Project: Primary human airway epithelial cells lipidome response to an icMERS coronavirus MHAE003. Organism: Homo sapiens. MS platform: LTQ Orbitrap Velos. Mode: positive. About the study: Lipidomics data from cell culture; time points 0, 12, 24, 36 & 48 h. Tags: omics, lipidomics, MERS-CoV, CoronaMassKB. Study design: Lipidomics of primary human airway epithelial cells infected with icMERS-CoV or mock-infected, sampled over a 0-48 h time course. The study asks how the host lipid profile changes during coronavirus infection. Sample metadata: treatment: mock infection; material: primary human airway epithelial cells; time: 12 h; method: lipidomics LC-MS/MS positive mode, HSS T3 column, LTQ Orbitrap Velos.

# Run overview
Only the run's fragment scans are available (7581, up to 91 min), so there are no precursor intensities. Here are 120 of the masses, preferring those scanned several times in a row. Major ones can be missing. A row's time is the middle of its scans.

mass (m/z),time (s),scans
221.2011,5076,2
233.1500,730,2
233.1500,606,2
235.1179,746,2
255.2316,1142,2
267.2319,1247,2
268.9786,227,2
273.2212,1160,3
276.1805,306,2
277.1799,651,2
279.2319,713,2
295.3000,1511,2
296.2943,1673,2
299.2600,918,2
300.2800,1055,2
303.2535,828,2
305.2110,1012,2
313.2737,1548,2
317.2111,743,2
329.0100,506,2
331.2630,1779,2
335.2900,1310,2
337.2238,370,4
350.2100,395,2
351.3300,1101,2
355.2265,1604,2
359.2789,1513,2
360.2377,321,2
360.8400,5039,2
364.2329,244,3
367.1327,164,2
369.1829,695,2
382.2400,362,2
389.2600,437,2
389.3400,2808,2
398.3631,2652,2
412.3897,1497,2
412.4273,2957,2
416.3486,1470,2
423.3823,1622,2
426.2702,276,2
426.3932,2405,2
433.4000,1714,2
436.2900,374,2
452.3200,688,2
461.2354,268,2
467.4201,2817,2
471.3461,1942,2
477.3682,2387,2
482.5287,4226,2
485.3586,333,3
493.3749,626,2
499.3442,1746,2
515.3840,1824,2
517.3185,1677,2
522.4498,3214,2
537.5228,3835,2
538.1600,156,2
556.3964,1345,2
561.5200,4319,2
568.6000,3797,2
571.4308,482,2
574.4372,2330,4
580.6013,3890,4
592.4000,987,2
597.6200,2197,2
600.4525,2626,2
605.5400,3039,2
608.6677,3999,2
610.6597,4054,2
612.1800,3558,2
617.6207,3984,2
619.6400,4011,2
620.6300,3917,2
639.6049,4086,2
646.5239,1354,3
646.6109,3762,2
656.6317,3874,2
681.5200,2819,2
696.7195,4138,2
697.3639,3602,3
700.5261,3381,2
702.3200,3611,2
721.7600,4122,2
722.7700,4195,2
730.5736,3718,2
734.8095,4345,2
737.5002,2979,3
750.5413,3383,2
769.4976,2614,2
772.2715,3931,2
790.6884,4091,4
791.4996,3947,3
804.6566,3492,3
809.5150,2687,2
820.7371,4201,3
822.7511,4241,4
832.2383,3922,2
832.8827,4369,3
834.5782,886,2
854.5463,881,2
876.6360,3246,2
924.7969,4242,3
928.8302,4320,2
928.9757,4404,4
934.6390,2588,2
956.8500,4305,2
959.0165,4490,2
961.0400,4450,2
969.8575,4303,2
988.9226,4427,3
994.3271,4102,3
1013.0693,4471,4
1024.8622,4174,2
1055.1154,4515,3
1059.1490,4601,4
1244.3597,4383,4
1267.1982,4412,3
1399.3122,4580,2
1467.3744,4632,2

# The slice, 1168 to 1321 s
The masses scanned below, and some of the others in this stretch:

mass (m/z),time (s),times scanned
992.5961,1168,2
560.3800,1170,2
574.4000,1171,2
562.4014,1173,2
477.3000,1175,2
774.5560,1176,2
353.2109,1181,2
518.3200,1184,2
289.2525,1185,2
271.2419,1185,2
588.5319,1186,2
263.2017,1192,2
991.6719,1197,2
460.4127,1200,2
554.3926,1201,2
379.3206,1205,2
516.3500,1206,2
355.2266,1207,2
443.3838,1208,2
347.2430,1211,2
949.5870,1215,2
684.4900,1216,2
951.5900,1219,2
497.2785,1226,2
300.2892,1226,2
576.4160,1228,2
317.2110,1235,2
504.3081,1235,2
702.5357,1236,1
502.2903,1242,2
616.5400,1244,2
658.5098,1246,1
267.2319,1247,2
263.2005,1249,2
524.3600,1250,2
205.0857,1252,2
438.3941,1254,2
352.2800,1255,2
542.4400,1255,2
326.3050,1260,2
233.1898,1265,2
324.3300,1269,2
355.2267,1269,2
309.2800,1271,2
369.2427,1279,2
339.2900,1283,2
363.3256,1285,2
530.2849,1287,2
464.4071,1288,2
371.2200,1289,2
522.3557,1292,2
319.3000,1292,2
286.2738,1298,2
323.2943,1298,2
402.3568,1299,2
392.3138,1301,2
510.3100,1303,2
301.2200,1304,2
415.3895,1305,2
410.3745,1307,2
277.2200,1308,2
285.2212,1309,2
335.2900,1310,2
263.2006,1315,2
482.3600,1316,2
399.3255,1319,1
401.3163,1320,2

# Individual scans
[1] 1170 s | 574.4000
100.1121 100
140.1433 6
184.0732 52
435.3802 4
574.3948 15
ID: Fragments with one fitting formula: 140.1433 C9H18N+, 100.1121 C6H14N+. Formula: undetermined. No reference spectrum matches.

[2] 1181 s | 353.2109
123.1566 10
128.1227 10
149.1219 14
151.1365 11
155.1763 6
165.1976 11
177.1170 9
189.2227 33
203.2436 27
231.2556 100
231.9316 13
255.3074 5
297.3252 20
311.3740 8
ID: Composition C23H29O3+; not identified further. This scan alone may not settle the call. Some main peaks are unassigned, so the spectrum may be mixed.

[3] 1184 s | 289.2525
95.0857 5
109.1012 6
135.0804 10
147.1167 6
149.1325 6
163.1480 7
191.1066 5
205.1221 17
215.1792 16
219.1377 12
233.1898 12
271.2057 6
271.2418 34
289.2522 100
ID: Composition C20H33O+; not identified further. (p = 1.00).
Peak formulas, by exact mass: 95.0857 C7H11+ | 109.1012 C8H13+ | 135.0804 C9H11O+ | 147.1167 C11H15+ | 149.1325 C11H17+ | 163.1480 C12H19+ | 215.1792 C16H23+ | 233.1898 C16H25O+ | 271.2418 C20H31+ | 289.2522 C20H33O+ (precursor)

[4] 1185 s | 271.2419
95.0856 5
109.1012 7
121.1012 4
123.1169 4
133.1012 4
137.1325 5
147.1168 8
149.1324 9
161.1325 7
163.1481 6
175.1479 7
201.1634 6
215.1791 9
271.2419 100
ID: Composition C20H31+; not identified further. (p = 1.00).
Peak formulas, by exact mass: 95.0856 C7H11+ | 109.1012 C8H13+ | 121.1012 C9H13+ | 123.1169 C9H15+ | 133.1012 C10H13+ | 137.1325 C10H17+ | 147.1168 C11H15+ | 149.1324 C11H17+ | 161.1325 C12H17+ | 163.1481 C12H19+ | 175.1479 C13H19+ | 201.1634 C15H21+ | 215.1791 C16H23+ | 271.2419 C20H31+ (precursor)

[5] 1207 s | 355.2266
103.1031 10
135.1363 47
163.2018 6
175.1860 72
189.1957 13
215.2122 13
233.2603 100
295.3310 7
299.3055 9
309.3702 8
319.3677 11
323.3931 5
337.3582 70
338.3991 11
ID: Ion formula probably C23H31O3+. This scan alone may not settle the call. Some main peaks are unassigned, so the spectrum may be mixed.

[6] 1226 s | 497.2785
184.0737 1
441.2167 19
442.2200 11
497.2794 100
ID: Tentatively Cc1c(C)c(S(=O)(=O)NC(N)=NCCCC(N)C(=O)OC(C)(C)C)c(C)c2c1OC(C)(C)CC2 (C24H40N4O5S, [M+H]+). (p = 0.56).
Chance of each structure for C24H40N4O5S [M+H]+: Cc1c(C)c(S(=O)(=O)NC(N)=NCCCC(N)C(=O)OC(C)(C)C)c(C)c2c1OC(C)(C)CC2 0.56 | Cc1c(C)c(S(=O)(=O)NC(N)=NCCCCNC(=O)OC(C)(C)C)c(C)c2c1OC(C)(C)CC2 0.05 | not listed 0.39
Peak formulas, by exact mass: 441.2167 C20H33N4O5S+ | 497.2794 C24H41N4O5S+ (precursor)

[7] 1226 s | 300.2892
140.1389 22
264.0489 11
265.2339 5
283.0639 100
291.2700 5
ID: Composition C18H38NO2+; not identified further. Some main peaks are unassigned, so the spectrum may be mixed.

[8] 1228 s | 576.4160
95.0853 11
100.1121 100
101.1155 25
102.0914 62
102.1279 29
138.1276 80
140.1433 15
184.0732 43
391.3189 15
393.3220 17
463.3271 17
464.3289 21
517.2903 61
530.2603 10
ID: Fragments with one fitting formula: 140.1433 C9H18N+, 138.1276 C9H16N+, 102.1279 C6H16N+, 100.1121 C6H14N+, 95.0853 C7H11+. Formula: undetermined. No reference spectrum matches.

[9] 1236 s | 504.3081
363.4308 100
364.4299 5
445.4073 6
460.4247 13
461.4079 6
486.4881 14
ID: Composition C25H47NO7P+; not identified further. This scan alone may not settle the call. Some main peaks are unassigned, so the spectrum may be mixed.

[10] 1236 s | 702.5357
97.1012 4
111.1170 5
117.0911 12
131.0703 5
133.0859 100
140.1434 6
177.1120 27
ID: C35H76NO12+; most likely C35H72O12 as [M+NH4]+. No structure assigned. (p = 0.97).
Chance of each structure for C35H72O12 [M+NH4]+: CCCCCCCCCCCCCOCCOCCOCCOCCOCCOCCOCCOCCOCCOCCOCCO 0.26 | CC(C)CCCCCCCCCCOCCOCCOCCOCCOCCOCCOCCOCCOCCOCCOCCO 0.11 | not listed 0.63
Peak formulas, by exact mass: 97.1012 C7H13+ | 111.1170 C8H15+ | 117.0911 C6H13O2+ | 131.0703 C6H11O3+ | 133.0859 C6H13O3+ | 177.1120 C8H17O4+

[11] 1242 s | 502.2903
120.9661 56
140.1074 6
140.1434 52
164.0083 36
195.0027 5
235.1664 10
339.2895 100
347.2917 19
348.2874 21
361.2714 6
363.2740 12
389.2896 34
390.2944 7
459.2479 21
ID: C23H46NNaO7P+; most likely C23H46NO7P as [M+Na]+. No structure assigned. (p = 1.00). Class: Glycerophospholipids.
Peak formulas, by exact mass: 140.1074 C8H14NO+ | 140.1434 C9H18N+ | 164.0083 C2H8NNaO4P+ | 195.0027 C3H9NaO6P+ | 235.1664 C13H24NaO2+ | 339.2895 C21H39O3+ | 347.2917 C21H40NaO2+ | 361.2714 C21H38NaO3+ | 459.2479 C21H41NaO7P+

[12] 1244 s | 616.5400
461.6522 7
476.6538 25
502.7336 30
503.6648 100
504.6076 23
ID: Likely inorganic or metal-containing ion. This scan alone may not settle the call. (p = 0.78)

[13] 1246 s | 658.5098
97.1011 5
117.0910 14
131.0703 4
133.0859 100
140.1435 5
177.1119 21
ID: C33H72NO11+; most likely C33H68O11 as [M+NH4]+. No structure assigned. (p = 0.96).
Chance of each structure for C33H68O11 [M+NH4]+: CC(C)CCCCCCCCCCOCCOCCOCCOCCOCCOCCOCCOCCOCCOCCO 0.24 | C13-Alcohol-10-ethoxylate, CCCCCCCCCCCCCOCCOCCOCCOCCOCCOCCOCCOCCOCCOCCO 0.20 | not listed 0.56
Peak formulas, by exact mass: 97.1011 C7H13+ | 117.0910 C6H13O2+ | 131.0703 C6H11O3+ | 133.0859 C6H13O3+ | 177.1119 C8H17O4+

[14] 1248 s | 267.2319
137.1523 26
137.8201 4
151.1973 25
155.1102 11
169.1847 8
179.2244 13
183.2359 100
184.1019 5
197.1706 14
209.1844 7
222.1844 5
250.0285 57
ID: Composition C17H31O2+; not identified further. This scan alone may not settle the call. Some main peaks are unassigned, so the spectrum may be mixed.

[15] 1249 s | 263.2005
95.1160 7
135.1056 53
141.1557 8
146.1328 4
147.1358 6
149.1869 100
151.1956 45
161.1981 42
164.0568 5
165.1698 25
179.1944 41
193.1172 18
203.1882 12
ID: Composition C17H27O2+; not identified further. This scan alone may not settle the call. Some main peaks are unassigned, so the spectrum may be mixed.

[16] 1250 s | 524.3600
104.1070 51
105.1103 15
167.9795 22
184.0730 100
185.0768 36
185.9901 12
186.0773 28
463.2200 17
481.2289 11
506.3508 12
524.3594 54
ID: Ion formula probably C26H53NO7P+. What was isolated is the M+2 isotope of that ion.

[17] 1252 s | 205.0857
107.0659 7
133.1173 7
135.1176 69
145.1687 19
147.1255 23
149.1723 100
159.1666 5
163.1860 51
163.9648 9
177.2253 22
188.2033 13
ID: Composition C12H13O3+; not identified further. This scan alone may not settle the call. Some main peaks are unassigned, so the spectrum may be mixed.

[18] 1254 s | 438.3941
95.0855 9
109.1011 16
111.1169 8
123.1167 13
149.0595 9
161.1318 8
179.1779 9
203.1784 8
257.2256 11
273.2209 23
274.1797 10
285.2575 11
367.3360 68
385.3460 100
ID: C27H52NO3+; most likely C27H48O3 as [M+NH4]+. No structure assigned. (p = 0.79). Class: Steroids and steroid derivatives.
Chance of each structure for C27H48O3 [M+NH4]+: Cholestane-3,5,6-triol, CC(C)CCCC(C)C1CCC2C3CC(O)C4(O)CC(O)CCC4(C)C3CCC12C 0.07 | 5beta-Cholestane-3beta,7alpha,25-triol, CC(CCCC(C)(C)O)C1CCC2C3C(O)CC4CC(O)CCC4(C)C3CCC12C 0.04 | 5beta-cholestane-3alpha,7alpha,12alpha-triol, CC(C)CCCC(C)C1CCC2C3C(O)CC4CC(O)CCC4(C)C3CC(O)C12C 0.04 | not listed 0.85
Peak formulas, by exact mass: 95.0855 C7H11+ | 109.1011 C8H13+ | 111.1169 C8H15+ | 123.1167 C9H15+ | 149.0595 C9H9O2+ | 161.1318 C12H17+ | 203.1784 C15H23+ | 367.3360 C27H43+ | 385.3460 C27H45O+

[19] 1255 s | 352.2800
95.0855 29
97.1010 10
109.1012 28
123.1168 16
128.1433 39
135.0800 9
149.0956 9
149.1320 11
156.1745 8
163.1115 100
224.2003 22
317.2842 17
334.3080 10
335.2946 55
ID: Fragments with one fitting formula: 156.1745 C10H22N+, 149.1320 C11H17+, 128.1433 C8H18N+, 123.1168 C9H15+, 109.1012 C8H13+, 97.1010 C7H13+, 95.0855 C7H11+. Formula: undetermined. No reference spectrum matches.

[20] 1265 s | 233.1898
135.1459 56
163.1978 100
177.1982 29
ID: Ion formula probably C16H25O+. This scan alone may not settle the call. Some main peaks are unassigned, so the spectrum may be mixed.

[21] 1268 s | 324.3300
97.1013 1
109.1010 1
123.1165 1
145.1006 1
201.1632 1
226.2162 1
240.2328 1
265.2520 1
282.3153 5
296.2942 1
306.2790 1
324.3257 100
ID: Fragments with one fitting formula: 123.1165 C9H15+, 109.1010 C8H13+, 97.1013 C7H13+. Formula: undetermined. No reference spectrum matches.

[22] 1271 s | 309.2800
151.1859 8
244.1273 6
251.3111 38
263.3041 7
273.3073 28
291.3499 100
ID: Ion formula probably C20H37O2+. This ion alone may not settle the call. Some main peaks are unassigned, so the spectrum may be mixed.

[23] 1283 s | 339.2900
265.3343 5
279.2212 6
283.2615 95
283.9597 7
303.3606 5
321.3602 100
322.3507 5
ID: Composition C21H39O3+; not identified further. This scan alone may not settle the call. Some main peaks are unassigned, so the spectrum may be mixed.

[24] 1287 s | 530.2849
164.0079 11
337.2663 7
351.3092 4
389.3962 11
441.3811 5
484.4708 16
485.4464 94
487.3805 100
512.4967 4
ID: Composition C24H46NNaO8P+; not identified further. This scan alone may not settle the call. Some main peaks are unassigned, so the spectrum may be mixed.

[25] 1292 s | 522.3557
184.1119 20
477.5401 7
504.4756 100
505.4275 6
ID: Composition C26H53NO7P+; not identified further. This scan alone may not settle the call. Some main peaks are unassigned, so the spectrum may be mixed.

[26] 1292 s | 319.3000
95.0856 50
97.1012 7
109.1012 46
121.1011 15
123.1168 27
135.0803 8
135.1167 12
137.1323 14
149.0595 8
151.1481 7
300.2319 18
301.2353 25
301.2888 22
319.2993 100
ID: Composition C22H39O+; not identified further. (p = 1.00).
Peak formulas, by exact mass: 95.0856 C7H11+ | 97.1012 C7H13+ | 109.1012 C8H13+ | 121.1011 C9H13+ | 123.1168 C9H15+ | 135.0803 C9H11O+ | 135.1167 C10H15+ | 137.1323 C10H17+ | 151.1481 C11H19+ | 301.2888 C22H37+ | 319.2993 C22H39O+ (precursor)

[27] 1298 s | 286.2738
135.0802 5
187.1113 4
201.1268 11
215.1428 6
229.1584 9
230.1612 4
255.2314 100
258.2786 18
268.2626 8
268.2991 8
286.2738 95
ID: C17H36NO2+; most likely C17H35NO2 as [M+H]+. No structure assigned. (p = 0.99). Class: Fatty Acyls.
Chance of each structure for C17H35NO2 [M+H]+: N-(2-hydroxyethyl)-N-methyltetradecanamide, CCCCCCCCCCCCCC(=O)N(C)CCO 0.32 | 2-(methylamino)ethyl tetradecanoate, CCCCCCCCCCCCCC(=O)OCCNC 0.05 | 2-aminoethyl pentadecanoate, CCCCCCCCCCCCCCC(=O)OCCN 0.03 | not listed 0.60
Peak formulas, by exact mass: 255.2314 C16H31O2+ | 258.2786 C16H36NO+ | 268.2626 C17H34NO+ | 286.2738 C17H36NO2+ (precursor)

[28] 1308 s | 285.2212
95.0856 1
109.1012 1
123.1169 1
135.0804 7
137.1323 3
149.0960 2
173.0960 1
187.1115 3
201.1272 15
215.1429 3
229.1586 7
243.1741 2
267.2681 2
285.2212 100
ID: Composition C20H29O+; not identified further. (p = 1.00).
Peak formulas, by exact mass: 95.0856 C7H11+ | 109.1012 C8H13+ | 123.1169 C9H15+ | 135.0804 C9H11O+ | 137.1323 C10H17+ | 149.0960 C10H13O+ | 173.0960 C12H13O+ | 187.1115 C13H15O+ | 201.1272 C14H17O+ | 215.1429 C15H19O+ | 229.1586 C16H21O+ | 243.1741 C17H23O+ | 285.2212 C20H29O+ (precursor)

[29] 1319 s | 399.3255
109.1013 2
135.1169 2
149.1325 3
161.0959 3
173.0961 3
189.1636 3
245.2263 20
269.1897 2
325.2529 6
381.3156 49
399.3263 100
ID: Composition C27H43O2+; not identified further. (p = 1.00).
Chance of each structure: CC(CCCC(C)(C)O)C1CCC2C3CC=C4CC(=O)C=CC4(C)C3CCC12C as [M+H]+ 0.29 | CC(C)C(O)CCC(C)C1CCC2C3C=CC4=CC(=O)CCC4(C)C3CCC12C as [M+H]+ 0.11 | 9,10-seco-5,7,10(19),22-cholestatetraene-1,3-diol, C=C1C(=CC=C2CCCC3(C)C2CCC3C(C)C=CCC(C)C)CC(O)CC1O as [M+H]+ 0.06 | C=C(C)CCCC(C)C1CCC2C3C(O)CC4=CC(=O)CCC4(C)C3CCC12C as [M+H]+ 0.03 | 7alpha,24-dihydroxycholest-4-en-3-one, CC(C)C(O)CCC(C)C1CCC2C3C(O)CC4=CC(=O)CCC4(C)C3CCC12C as [M+H-H2O]+ 0.03 | not listed 0.48
Peak formulas, by exact mass: 109.1013 C8H13+ | 135.1169 C10H15+ | 149.1325 C11H17+ | 161.0959 C11H13O+ | 173.0961 C12H13O+ | 189.1636 C14H21+ | 245.2263 C18H29+ | 269.1897 C19H25O+ | 325.2529 C23H33O+ | 381.3156 C27H41O+ | 399.3263 C27H43O2+ (precursor)

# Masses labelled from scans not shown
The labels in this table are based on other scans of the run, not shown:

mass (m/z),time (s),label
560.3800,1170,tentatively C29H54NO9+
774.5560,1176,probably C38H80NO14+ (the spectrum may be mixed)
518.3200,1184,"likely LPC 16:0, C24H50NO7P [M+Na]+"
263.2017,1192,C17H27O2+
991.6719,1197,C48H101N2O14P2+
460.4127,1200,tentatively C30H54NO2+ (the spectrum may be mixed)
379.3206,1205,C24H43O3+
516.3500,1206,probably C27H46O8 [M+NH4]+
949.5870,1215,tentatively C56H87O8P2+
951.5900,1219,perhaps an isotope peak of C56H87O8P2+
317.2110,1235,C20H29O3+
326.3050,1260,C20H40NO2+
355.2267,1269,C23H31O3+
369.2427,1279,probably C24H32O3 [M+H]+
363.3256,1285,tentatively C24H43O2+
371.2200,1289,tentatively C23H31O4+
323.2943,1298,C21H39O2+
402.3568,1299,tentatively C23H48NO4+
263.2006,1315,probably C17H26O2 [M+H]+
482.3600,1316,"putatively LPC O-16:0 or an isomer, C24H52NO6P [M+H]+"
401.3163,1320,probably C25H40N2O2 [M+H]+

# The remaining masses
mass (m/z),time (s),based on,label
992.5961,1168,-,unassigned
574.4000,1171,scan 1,unassigned
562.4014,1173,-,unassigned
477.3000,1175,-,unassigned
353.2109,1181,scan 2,probably C23H29O3+ (the spectrum may be mixed)
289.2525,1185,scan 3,C20H33O+
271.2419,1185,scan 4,C20H31+
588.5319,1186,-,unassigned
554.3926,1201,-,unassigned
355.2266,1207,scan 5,tentatively C23H31O3+ (the spectrum may be mixed)
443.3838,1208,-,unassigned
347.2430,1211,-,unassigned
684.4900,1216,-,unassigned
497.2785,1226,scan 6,"tentatively Cc1c(C)c(S(=O)(=O)NC(N)=NCCCC(N)C(=O)OC(C)(C)C)c(C)c2c1OC(C)(C)CC2, C24H40N4O5S [M+H]+"
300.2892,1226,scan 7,probably C18H38NO2+ (the spectrum may be mixed)
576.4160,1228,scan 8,unassigned
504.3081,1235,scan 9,probably C25H47NO7P+ (the spectrum may be mixed)
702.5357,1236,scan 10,probably C35H72O12 [M+NH4]+
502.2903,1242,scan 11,probably C23H46NO7P [M+Na]+
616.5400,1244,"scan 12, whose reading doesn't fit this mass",unassigned
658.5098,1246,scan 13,probably C33H68O11 [M+NH4]+
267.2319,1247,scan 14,probably C17H31O2+ (the spectrum may be mixed)
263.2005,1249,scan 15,probably C17H27O2+ (the spectrum may be mixed)
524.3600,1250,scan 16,perhaps an isotope peak of C26H53NO7P+
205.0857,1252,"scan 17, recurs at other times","probably C12H13O3+ (the spectrum may be mixed) (perhaps background, or a peak's tail)"
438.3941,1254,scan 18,probably C27H48O3 [M+NH4]+
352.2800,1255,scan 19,unassigned
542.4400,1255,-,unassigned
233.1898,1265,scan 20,tentatively C16H25O+ (the spectrum may be mixed)
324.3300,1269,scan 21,unassigned
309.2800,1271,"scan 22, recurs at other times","tentatively C20H37O2+ (the spectrum may be mixed) (perhaps background, or a peak's tail)"
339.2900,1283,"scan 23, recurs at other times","probably C21H39O3+ (the spectrum may be mixed) (perhaps background, or a peak's tail)"
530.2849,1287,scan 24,probably C24H46NNaO8P+ (the spectrum may be mixed)
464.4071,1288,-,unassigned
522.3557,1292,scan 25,probably C26H53NO7P+ (the spectrum may be mixed)
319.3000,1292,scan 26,C22H39O+
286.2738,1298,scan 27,probably C17H35NO2 [M+H]+
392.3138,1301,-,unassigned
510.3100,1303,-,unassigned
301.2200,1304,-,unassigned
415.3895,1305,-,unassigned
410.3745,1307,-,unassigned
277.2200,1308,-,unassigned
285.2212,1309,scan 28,C20H29O+
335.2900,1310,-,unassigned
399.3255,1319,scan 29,C27H43O2+